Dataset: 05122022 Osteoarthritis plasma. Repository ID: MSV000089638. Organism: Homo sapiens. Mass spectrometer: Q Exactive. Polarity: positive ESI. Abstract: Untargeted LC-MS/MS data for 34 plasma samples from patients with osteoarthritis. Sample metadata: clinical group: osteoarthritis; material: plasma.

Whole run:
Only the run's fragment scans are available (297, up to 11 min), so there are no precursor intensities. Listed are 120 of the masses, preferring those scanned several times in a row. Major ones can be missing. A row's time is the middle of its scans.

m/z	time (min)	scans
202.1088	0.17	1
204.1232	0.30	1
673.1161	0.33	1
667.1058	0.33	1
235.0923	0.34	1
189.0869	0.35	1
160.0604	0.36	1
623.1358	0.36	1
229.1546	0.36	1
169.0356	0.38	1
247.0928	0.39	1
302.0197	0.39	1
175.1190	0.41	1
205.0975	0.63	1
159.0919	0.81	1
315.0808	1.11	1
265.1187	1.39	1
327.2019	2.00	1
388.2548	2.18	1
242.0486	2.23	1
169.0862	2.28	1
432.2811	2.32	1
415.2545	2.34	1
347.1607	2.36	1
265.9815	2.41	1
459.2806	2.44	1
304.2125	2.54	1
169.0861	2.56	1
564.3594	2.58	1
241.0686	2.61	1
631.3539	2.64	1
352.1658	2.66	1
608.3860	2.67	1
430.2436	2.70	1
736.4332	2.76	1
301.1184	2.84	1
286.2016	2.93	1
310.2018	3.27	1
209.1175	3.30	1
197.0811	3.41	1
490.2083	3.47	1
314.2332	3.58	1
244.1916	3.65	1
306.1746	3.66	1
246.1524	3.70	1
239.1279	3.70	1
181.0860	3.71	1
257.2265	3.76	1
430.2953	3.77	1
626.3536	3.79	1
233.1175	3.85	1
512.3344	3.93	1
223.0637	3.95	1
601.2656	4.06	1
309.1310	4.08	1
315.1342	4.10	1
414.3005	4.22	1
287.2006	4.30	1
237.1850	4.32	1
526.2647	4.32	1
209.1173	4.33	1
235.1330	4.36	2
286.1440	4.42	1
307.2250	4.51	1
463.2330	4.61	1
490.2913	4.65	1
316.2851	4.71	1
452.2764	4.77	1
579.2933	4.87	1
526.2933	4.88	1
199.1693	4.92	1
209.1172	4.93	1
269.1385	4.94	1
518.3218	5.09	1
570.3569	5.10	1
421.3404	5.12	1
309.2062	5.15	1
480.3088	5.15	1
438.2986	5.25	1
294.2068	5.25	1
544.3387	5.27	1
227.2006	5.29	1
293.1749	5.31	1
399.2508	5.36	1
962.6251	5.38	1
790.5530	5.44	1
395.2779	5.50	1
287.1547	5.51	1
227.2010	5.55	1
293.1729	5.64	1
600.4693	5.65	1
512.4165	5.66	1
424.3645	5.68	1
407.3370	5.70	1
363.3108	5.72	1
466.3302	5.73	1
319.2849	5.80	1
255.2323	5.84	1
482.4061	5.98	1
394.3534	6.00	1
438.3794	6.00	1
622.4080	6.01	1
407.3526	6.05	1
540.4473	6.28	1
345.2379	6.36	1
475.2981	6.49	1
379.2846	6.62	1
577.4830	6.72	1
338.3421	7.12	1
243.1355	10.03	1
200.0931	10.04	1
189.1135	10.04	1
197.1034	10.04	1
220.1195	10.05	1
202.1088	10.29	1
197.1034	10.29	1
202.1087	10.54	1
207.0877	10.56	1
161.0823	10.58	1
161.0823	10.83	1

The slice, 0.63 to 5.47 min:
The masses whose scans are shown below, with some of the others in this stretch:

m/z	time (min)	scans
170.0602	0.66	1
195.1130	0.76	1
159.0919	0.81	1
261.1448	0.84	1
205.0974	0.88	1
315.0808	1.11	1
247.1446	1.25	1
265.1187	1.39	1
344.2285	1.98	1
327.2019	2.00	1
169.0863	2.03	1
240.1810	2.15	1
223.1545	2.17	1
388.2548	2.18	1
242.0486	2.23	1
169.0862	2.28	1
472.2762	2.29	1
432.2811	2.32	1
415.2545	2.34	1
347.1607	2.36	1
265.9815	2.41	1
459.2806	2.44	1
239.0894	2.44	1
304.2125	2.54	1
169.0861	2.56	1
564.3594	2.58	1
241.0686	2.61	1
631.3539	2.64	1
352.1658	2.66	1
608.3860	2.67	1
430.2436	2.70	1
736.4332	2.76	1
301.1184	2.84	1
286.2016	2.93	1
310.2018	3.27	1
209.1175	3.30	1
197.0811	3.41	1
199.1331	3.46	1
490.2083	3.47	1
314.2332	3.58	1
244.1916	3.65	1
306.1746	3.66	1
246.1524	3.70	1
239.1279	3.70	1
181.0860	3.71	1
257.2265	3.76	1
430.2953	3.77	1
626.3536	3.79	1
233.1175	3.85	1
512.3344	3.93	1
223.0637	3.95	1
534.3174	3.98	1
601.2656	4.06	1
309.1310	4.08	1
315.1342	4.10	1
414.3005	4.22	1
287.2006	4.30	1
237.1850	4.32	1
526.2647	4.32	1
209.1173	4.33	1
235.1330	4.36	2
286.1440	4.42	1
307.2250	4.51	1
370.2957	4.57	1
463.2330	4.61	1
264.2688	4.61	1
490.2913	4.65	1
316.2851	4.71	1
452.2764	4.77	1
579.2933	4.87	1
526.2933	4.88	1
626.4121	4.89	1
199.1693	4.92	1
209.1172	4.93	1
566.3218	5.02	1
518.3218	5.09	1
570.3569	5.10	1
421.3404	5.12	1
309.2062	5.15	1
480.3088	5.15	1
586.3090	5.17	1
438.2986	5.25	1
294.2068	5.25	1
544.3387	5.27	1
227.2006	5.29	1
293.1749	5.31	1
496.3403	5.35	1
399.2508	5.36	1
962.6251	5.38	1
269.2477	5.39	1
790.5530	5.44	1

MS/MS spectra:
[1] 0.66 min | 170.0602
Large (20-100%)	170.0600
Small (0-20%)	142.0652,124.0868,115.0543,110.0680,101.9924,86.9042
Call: Peaks explained: 142.0652 C10H8N+, 115.0543 C9H7+. The ion is C11H8NO+. Confidence 1.00.

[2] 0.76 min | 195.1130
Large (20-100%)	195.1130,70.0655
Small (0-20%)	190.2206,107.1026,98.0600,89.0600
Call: Assigned ions: 98.0600 C5H8NO+, 70.0655 C4H8N+. Likely formula C10H14N2O2 ([M+H]+, ion C10H15N2O2+). Confidence 0.92.
Candidates for C10H14N2O2 [M+H]+, with the chance of each: O=C1C2CCCN2C(=O)C2CCCN12 (43%); 4-methyl-1-(4-methyl-5-oxopyrrolidin-2-yl)-2H-pyrrol-5-one, CC1=CCN(C2CC(C)C(=O)N2)C1=O (4%); 6-(3-methyl-5-oxo-2H-pyrrol-1-yl)piperidin-2-one, CC1=CC(=O)N(C2CCCC(=O)N2)C1 (3%); something else (50%)

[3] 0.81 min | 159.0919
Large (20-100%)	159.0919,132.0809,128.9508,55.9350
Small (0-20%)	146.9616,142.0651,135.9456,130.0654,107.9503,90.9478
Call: Assigned product ions: 142.0651 C10H8N+, 132.0809 C9H10N+, 130.0654 C9H8N+. The ion is C10H11N2+. Confidence 0.96.

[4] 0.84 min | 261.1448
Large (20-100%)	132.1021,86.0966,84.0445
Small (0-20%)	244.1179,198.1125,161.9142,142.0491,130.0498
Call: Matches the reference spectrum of gamma-Glutamylleucine. Formula C11H20N2O5, ion [M+H]+, structure C(CC(C)C)(NC(=O)CCC(N)C(=O)O)C(=O)O. Stereochemistry is not determined.

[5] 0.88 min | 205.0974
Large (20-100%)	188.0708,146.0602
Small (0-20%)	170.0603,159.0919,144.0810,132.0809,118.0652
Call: [M+H]+, C11H12N2O2, NC(Cc1c[nH]c2ccccc12)C(=O)O, Tryptophan [level 2] The isomer O=C(O)CNCc1c[nH]c2ccccc12 fits about as well.

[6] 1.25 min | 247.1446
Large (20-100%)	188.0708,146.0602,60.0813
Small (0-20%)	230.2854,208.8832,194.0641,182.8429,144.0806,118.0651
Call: C14H18N2O2, seen as [M+H]+. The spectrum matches Hypaphorine, C[N+](C)(C)C(Cc1c[nH]c2ccccc12)C(=O)[O-] (MSI level 2). Compound class: Organic acids and derivatives > Carboxylic acids and derivatives.

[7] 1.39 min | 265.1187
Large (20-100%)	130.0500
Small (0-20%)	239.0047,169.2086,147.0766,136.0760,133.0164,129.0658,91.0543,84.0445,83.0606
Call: Phenylacetylglutamine, C13H16N2O4, [M+H]+, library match (level 2). SMILES N=C(O)CCC(N=C(O)Cc1ccccc1)C(=O)O A positional isomer or stereoisomer could give the same spectrum. Belongs to Carboxylic acids and derivatives.

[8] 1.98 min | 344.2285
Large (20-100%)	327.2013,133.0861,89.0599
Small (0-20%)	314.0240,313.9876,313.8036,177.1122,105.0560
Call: Peaks explained: 133.0861 C6H13O3+, 89.0599 C4H9O2+. Best structure, with high confidence: heptaethylene glycol, OCCOCCOCCOCCOCCOCCOCCO (C14H30O8, [M+NH4]+). Confidence 0.94. Class: Organooxygen compounds.
Candidates for C14H30O8 [M+NH4]+, with the chance of each: heptaethylene glycol, OCCOCCOCCOCCOCCOCCOCCO (94%); something else (6%)

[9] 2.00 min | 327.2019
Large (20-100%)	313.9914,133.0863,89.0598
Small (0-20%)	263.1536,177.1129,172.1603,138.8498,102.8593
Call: Appears at about the same time as scan 8, and the two masses fit one molecule, C14H30O8, as [M+NH4]+ there and [M+H]+ here. Best structure, with high confidence: heptaethylene glycol, OCCOCCOCCOCCOCCOCCOCCO (C14H30O8, [M+H]+). Confidence 0.94. Class: Organooxygen compounds.
Candidates for C14H30O8 [M+H]+, with the chance of each: heptaethylene glycol, OCCOCCOCCOCCOCCOCCOCCO (94%); something else (6%)

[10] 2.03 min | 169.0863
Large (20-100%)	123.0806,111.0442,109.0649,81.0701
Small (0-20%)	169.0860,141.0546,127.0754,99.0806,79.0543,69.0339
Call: Likely formula C9H12O3 ([M+H]+, ion C9H13O3+). Confidence 0.79.
Candidates for C9H12O3 [M+H]+, with the chance of each: 3-methyl-2-(3-oxobutyl)-2H-furan-5-one, CC(=O)CCC1OC(=O)C=C1C (24%); CC(=O)CCC1=C(C)COC1=O (in silico) (8%); 3,5-dimethyl-5-(2-oxopropyl)furan-2-one, CC(=O)CC1(C)C=C(C)C(=O)O1 (5%); 2-(3-oxobutyl)cyclopentane-1,3-dione, CC(=O)CCC1C(=O)CCC1=O (3%); something else (60%)

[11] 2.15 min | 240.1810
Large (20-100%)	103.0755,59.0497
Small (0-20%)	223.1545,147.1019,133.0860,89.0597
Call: Best structure, with high confidence: Tetraglyme, COCCOCCOCCOCCOC (C10H22O5, [M+NH4]+). Confidence 0.99. Class: Organooxygen compounds.
Candidates for C10H22O5 [M+NH4]+, with the chance of each: Tetraglyme, COCCOCCOCCOCCOC (99%); something else (1%)

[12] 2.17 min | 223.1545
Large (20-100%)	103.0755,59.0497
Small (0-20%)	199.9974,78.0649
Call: Appears at about the same time as scan 11, and the two masses fit one molecule, C10H22O5, as [M+NH4]+ there and [M+H]+ here. Likely Tetraglyme, COCCOCCOCCOCCOC (C10H22O5, [M+H]+). Confidence 0.84. Class: Organooxygen compounds.
Candidates for C10H22O5 [M+H]+, with the chance of each: Tetraglyme, COCCOCCOCCOCCOC (84%); something else (16%)

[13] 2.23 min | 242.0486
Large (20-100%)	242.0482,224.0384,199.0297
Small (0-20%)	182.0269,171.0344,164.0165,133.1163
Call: Likely formula C10H11NO4S ([M+H]+, ion C10H12NO4S+). Confidence 0.83.

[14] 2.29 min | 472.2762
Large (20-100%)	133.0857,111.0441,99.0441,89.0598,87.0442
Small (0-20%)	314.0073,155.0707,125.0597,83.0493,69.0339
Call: Likely formula C20H38O11 ([M+NH4]+, ion C20H42NO11+). Confidence 0.94.
Candidates for C20H38O11 [M+NH4]+, with the chance of each: OCCOCCOCCOCCOC1COC2C(OCCOCCOCCO)COC12 (in silico) (12%); OCCOCCOCCOCCOC=COC=COCCOCCOCCOCCO (in silico) (3%); something else (85%)

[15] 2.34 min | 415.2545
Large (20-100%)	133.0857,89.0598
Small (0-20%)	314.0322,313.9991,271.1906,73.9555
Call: Fragments: 271.1906 C15H27O4+, 133.0857 C6H13O3+, 89.0598 C4H9O2+. Likely Nonaethylene glycol, OCCOCCOCCOCCOCCOCCOCCOCCOCCO (C18H38O10, [M+H]+). Confidence 0.75.
Candidates for C18H38O10 [M+H]+, with the chance of each: Nonaethylene glycol, OCCOCCOCCOCCOCCOCCOCCOCCOCCO (75%); OCCOCCOCCOCC(COCCO)COCCOCCOCCO (6%); something else (19%)

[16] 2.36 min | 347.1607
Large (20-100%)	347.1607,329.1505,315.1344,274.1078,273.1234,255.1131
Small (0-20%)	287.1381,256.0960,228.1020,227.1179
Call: The ion is C18H23N2O5+. Confidence 0.99.

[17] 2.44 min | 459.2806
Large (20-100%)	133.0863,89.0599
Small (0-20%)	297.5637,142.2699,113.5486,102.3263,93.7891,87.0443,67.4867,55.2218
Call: Best structure, with high confidence: decaethylene glycol, OCCOCCOCCOCCOCCOCCOCCOCCOCCOCCO (C20H42O11, [M+H]+). Confidence 0.91. Class: Organooxygen compounds.
Candidates for C20H42O11 [M+H]+, with the chance of each: decaethylene glycol, OCCOCCOCCOCCOCCOCCOCCOCCOCCOCCO (91%); something else (9%)

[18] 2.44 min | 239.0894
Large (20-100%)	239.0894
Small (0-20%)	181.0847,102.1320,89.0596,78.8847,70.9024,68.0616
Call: The ion is C10H16NaO5+. Another ion of the same compound would help confirm this.

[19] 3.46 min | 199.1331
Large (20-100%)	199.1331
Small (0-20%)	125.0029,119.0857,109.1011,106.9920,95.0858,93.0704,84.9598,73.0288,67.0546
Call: The ion is C11H19O3+. Confidence 0.99.

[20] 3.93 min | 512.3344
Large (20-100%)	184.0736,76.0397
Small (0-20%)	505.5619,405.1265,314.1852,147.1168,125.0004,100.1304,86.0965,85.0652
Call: Tentatively the lipid LPC 16:0;O (C24H50NO8P, [M+H]+). Confidence 0.81.

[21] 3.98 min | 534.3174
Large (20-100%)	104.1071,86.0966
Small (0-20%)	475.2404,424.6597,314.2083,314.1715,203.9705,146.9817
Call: Appears at about the same time as scan 20, and the two masses fit one molecule, C24H50NO8P, as [M+H]+ there and [M+Na]+ here. Peaks explained: 146.9817 C2H5NaO4P+, 104.1071 C5H14NO+, 86.0966 C5H12N+. Tentatively the lipid LPC 16:0;O (C24H50NO8P, [M+Na]+). Confidence 0.93.

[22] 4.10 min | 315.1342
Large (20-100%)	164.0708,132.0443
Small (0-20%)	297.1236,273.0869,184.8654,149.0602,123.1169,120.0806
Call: Mass differences fit C3H6 to 273.0869. Assigned product ions: 273.0869 C14H13N2O4+, 164.0708 C9H10NO2+, 132.0443 C8H6NO+. Likely COC(=O)Nc1ccc(Cc2ccc(NC(=O)OC)cc2)cc1 (C17H18N2O4, [M+H]+). Confidence 0.72. Class: Benzene and substituted derivatives.
Candidates for C17H18N2O4 [M+H]+, with the chance of each: COC(=O)Nc1ccc(Cc2ccc(NC(=O)OC)cc2)cc1 (72%); something else (28%)

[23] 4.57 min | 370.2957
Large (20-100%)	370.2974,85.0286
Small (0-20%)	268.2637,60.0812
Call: Assigned ions: 268.2637 C17H34NO+, 85.0286 C4H5O2+, 60.0812 C3H10N+. Likely formula C21H40NO4 ([M]+, ion C21H40NO4+). Confidence 0.80. Class: Fatty Acyls.

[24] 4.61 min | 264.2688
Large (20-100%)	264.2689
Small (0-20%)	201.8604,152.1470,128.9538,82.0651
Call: Ion formula probably C18H34N+.

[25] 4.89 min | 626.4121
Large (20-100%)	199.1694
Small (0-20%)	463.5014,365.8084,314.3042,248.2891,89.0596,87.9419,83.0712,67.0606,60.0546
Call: Fragment formulas: 199.1694 C12H23O2+, 89.0596 C4H9O2+. Ion formula probably C30H60NO12+. Confidence 0.83.

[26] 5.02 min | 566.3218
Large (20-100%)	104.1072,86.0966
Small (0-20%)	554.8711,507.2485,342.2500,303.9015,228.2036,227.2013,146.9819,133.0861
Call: Mass differences fit C3H9N to 507.2485. Tentatively the lipid LPC 20:4 (C28H50NO7P, [M+Na]+). Confidence 0.53.

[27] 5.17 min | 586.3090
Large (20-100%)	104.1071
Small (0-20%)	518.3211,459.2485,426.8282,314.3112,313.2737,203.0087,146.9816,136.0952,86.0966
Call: Small ions: 104.1071 C5H14NO+, 86.0966 C5H12N+. No formula scored well. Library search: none.

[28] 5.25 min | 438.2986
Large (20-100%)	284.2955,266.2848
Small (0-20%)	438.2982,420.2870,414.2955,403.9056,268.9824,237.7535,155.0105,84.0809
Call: Assigned product ions: 284.2955 C18H38NO+, 266.2848 C18H36N+. Lipid LPE O-16:1 (C21H44NO6P, [M+H]+), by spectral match. Double-bond position and branching are not determined. Class: ether lysophosphatidylethanolamine.

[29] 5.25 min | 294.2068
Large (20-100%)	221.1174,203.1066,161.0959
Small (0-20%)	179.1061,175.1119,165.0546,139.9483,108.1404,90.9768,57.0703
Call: The ion is C17H28NO3+. Confidence 1.00. Class: Benzene and substituted derivatives.

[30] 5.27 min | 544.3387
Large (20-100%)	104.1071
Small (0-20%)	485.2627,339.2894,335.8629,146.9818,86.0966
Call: Marker ions: 104.1071 choline. C26H52NO7P, seen as [M+Na]+: LPC 18:1.

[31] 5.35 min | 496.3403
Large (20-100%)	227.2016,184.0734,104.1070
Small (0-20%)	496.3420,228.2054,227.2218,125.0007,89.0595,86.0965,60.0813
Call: Peaks explained: 227.2016 C14H27O2+, 184.0734 C5H15NO4P+, 125.0007 C2H6O4P+, 104.1070 C5H14NO+, 86.0965 C5H12N+, 60.0813 C3H10N+. [M+H]+ of LPC 16:0, C24H50NO7P (rule-based lipid annotation).

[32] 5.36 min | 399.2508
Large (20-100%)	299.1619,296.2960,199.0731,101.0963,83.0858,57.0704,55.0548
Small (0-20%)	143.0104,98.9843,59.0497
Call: Best structure, with high confidence: Tri(butoxyethyl)phosphate, CCCCOCCOP(=O)(OCCOCCCC)OCCOCCCC (C18H39O7P, [M+H]+). Confidence 0.97. Class: Organic phosphoric acids and derivatives.
Candidates for C18H39O7P [M+H]+, with the chance of each: Tri(butoxyethyl)phosphate, CCCCOCCOP(=O)(OCCOCCCC)OCCOCCCC (97%); something else (3%)

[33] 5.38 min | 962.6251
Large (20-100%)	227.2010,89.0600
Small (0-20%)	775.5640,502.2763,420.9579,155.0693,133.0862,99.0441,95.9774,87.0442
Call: Small ions: 133.0862 C6H13O3+, 89.0600 C4H9O2+, 87.0442 C4H7O2+. No formula scored well. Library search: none.

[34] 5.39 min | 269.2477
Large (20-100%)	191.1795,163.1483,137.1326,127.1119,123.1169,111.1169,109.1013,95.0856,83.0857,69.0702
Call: Assigned product ions: 137.1326 C10H17+, 123.1169 C9H15+, 109.1013 C8H13+, 69.0702 C5H9+. Likely formula C17H32O2 ([M+H]+, ion C17H33O2+). Confidence 0.86.
Candidates for C17H32O2 [M+H]+, with the chance of each: CC(O)CC1C(C)(O)CCC2C(C)(C)CCCC21C (16%); something else (84%)

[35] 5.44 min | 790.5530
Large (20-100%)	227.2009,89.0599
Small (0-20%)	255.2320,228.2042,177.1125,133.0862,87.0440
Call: [M+NH4]+ of C38H76O15; probably CCCCCCCCCCCC(=O)OCCOCCOCCOCCOCCOCCOCCOCCOCCOCCOCCOCCOCCO or a near isomer. Confidence 0.72. Class: Fatty Acyls.

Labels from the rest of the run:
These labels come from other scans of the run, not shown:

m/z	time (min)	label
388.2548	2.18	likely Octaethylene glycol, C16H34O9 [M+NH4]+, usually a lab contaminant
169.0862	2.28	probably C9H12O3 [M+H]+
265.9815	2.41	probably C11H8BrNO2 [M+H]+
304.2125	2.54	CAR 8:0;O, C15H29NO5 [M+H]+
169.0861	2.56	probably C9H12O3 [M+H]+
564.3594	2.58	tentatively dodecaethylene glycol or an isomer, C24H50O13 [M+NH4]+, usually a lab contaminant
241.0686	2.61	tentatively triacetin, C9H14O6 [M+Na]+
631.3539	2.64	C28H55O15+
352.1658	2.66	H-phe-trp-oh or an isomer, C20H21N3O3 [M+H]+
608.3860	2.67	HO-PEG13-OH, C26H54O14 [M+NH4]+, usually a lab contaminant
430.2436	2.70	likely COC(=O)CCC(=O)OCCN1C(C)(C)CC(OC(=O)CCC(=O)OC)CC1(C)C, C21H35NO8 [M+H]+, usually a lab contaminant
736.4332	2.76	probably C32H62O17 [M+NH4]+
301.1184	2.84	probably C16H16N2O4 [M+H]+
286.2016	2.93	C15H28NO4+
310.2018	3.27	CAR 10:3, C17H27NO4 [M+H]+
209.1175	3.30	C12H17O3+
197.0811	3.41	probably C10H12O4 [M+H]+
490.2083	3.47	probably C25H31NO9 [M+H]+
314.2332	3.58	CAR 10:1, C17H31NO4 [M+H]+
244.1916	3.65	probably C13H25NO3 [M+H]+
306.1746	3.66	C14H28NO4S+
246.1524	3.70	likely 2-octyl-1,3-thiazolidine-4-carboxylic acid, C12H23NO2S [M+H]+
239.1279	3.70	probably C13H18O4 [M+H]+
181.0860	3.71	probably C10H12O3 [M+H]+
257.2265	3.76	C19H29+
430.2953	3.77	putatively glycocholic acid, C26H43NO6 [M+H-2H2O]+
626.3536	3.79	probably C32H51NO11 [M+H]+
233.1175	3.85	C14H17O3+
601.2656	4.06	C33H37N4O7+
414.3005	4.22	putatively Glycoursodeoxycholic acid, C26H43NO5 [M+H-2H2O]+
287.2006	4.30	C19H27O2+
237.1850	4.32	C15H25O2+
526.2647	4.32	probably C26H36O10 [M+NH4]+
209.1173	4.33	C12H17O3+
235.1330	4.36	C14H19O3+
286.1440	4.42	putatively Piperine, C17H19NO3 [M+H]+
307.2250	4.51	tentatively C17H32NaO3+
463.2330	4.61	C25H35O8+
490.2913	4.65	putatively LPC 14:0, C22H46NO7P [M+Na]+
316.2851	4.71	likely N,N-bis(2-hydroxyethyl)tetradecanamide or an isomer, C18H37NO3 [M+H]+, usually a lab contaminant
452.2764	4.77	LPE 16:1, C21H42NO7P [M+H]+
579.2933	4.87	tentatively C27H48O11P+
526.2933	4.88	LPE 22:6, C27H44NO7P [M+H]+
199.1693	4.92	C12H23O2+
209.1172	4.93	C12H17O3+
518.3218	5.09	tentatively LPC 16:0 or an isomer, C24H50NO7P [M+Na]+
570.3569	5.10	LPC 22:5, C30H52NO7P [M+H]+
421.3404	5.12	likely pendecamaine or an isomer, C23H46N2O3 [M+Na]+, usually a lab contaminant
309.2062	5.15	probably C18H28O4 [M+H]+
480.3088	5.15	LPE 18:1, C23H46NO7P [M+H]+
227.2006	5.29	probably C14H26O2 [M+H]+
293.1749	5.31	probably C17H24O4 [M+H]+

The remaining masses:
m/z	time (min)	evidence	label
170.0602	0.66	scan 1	C11H8NO+
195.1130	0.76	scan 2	probably C10H14N2O2 [M+H]+
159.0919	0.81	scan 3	C10H11N2+
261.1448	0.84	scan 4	putatively gamma-Glutamylleucine or an isomer, C11H20N2O5 [M+H]+
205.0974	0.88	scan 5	putatively Tryptophan or an isomer, C11H12N2O2 [M+H]+
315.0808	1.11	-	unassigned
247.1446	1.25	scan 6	putatively Hypaphorine, C14H18N2O2 [M+H]+
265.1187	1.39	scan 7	putatively Phenylacetylglutamine, C13H16N2O4 [M+H]+
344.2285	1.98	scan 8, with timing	probably [M+NH4]+ of the molecule that gives 327.2019 (heptaethylene glycol), usually a lab contaminant
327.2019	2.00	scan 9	heptaethylene glycol, C14H30O8 [M+H]+, usually a lab contaminant
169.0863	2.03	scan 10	probably C9H12O3 [M+H]+
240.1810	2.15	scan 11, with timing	probably [M+NH4]+ of the molecule that gives 223.1545 (likely Tetraglyme), usually a lab contaminant
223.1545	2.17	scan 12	likely Tetraglyme, C10H22O5 [M+H]+, usually a lab contaminant
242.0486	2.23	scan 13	probably C10H11NO4S [M+H]+
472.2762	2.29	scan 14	probably C20H38O11 [M+NH4]+
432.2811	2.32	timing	probably [M+NH4]+ of the molecule that gives 415.2545 (likely Nonaethylene glycol), usually a lab contaminant
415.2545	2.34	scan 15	likely Nonaethylene glycol, C18H38O10 [M+H]+, usually a lab contaminant
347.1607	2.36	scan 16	C18H23N2O5+
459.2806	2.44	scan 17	decaethylene glycol, C20H42O11 [M+H]+, usually a lab contaminant
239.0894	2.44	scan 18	probably C10H16NaO5+
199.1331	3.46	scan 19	C11H19O3+
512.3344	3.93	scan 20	tentatively LPC 16:0;O, C24H50NO8P [M+H]+
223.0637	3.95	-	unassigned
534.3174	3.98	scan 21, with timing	probably [M+Na]+ of the molecule that gives 512.3344 (tentatively LPC 16:0;O)
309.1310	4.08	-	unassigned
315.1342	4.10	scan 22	likely COC(=O)Nc1ccc(Cc2ccc(NC(=O)OC)cc2)cc1, C17H18N2O4 [M+H]+, usually a lab contaminant
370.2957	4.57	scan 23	probably C21H40NO4 [M]+
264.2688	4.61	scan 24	tentatively C18H34N+
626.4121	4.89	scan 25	tentatively C30H60NO12+
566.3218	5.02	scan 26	tentatively LPC 20:4, C28H50NO7P [M+Na]+
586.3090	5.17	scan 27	unassigned
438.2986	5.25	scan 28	putatively LPE O-16:1, C21H44NO6P [M+H]+
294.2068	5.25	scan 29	C17H28NO3+
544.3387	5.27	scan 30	putatively LPC 18:1, C26H52NO7P [M+Na]+
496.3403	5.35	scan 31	LPC 16:0, C24H50NO7P [M+H]+
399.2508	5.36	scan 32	Tri(butoxyethyl)phosphate, C18H39O7P [M+H]+, usually a lab contaminant
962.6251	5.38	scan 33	unassigned
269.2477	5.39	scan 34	probably C17H32O2 [M+H]+
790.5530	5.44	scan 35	likely CCCCCCCCCCCC(=O)OCCOCCOCCOCCOCCOCCOCCOCCOCCOCCOCCOCCOCCO or an isomer, C38H76O15 [M+NH4]+, usually a lab contaminant

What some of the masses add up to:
- At 2.00 min, 2 masses probably come from one molecule, heptaethylene glycol (C14H30O8), usually a lab contaminant: 327.2019 [M+H]+ and 344.2285 [M+NH4]+.
- At 2.17 min, 2 masses probably come from one molecule, likely Tetraglyme (C10H22O5), usually a lab contaminant: 223.1545 [M+H]+ and 240.1810 [M+NH4]+.
- At 2.34 min, 2 masses probably come from one molecule, likely Nonaethylene glycol (C18H38O10), usually a lab contaminant: 415.2545 [M+H]+ and 432.2811 [M+NH4]+.
- At 3.93 min, 2 masses probably come from one molecule, tentatively LPC 16:0;O (C24H50NO8P): 512.3344 [M+H]+ and 534.3174 [M+Na]+.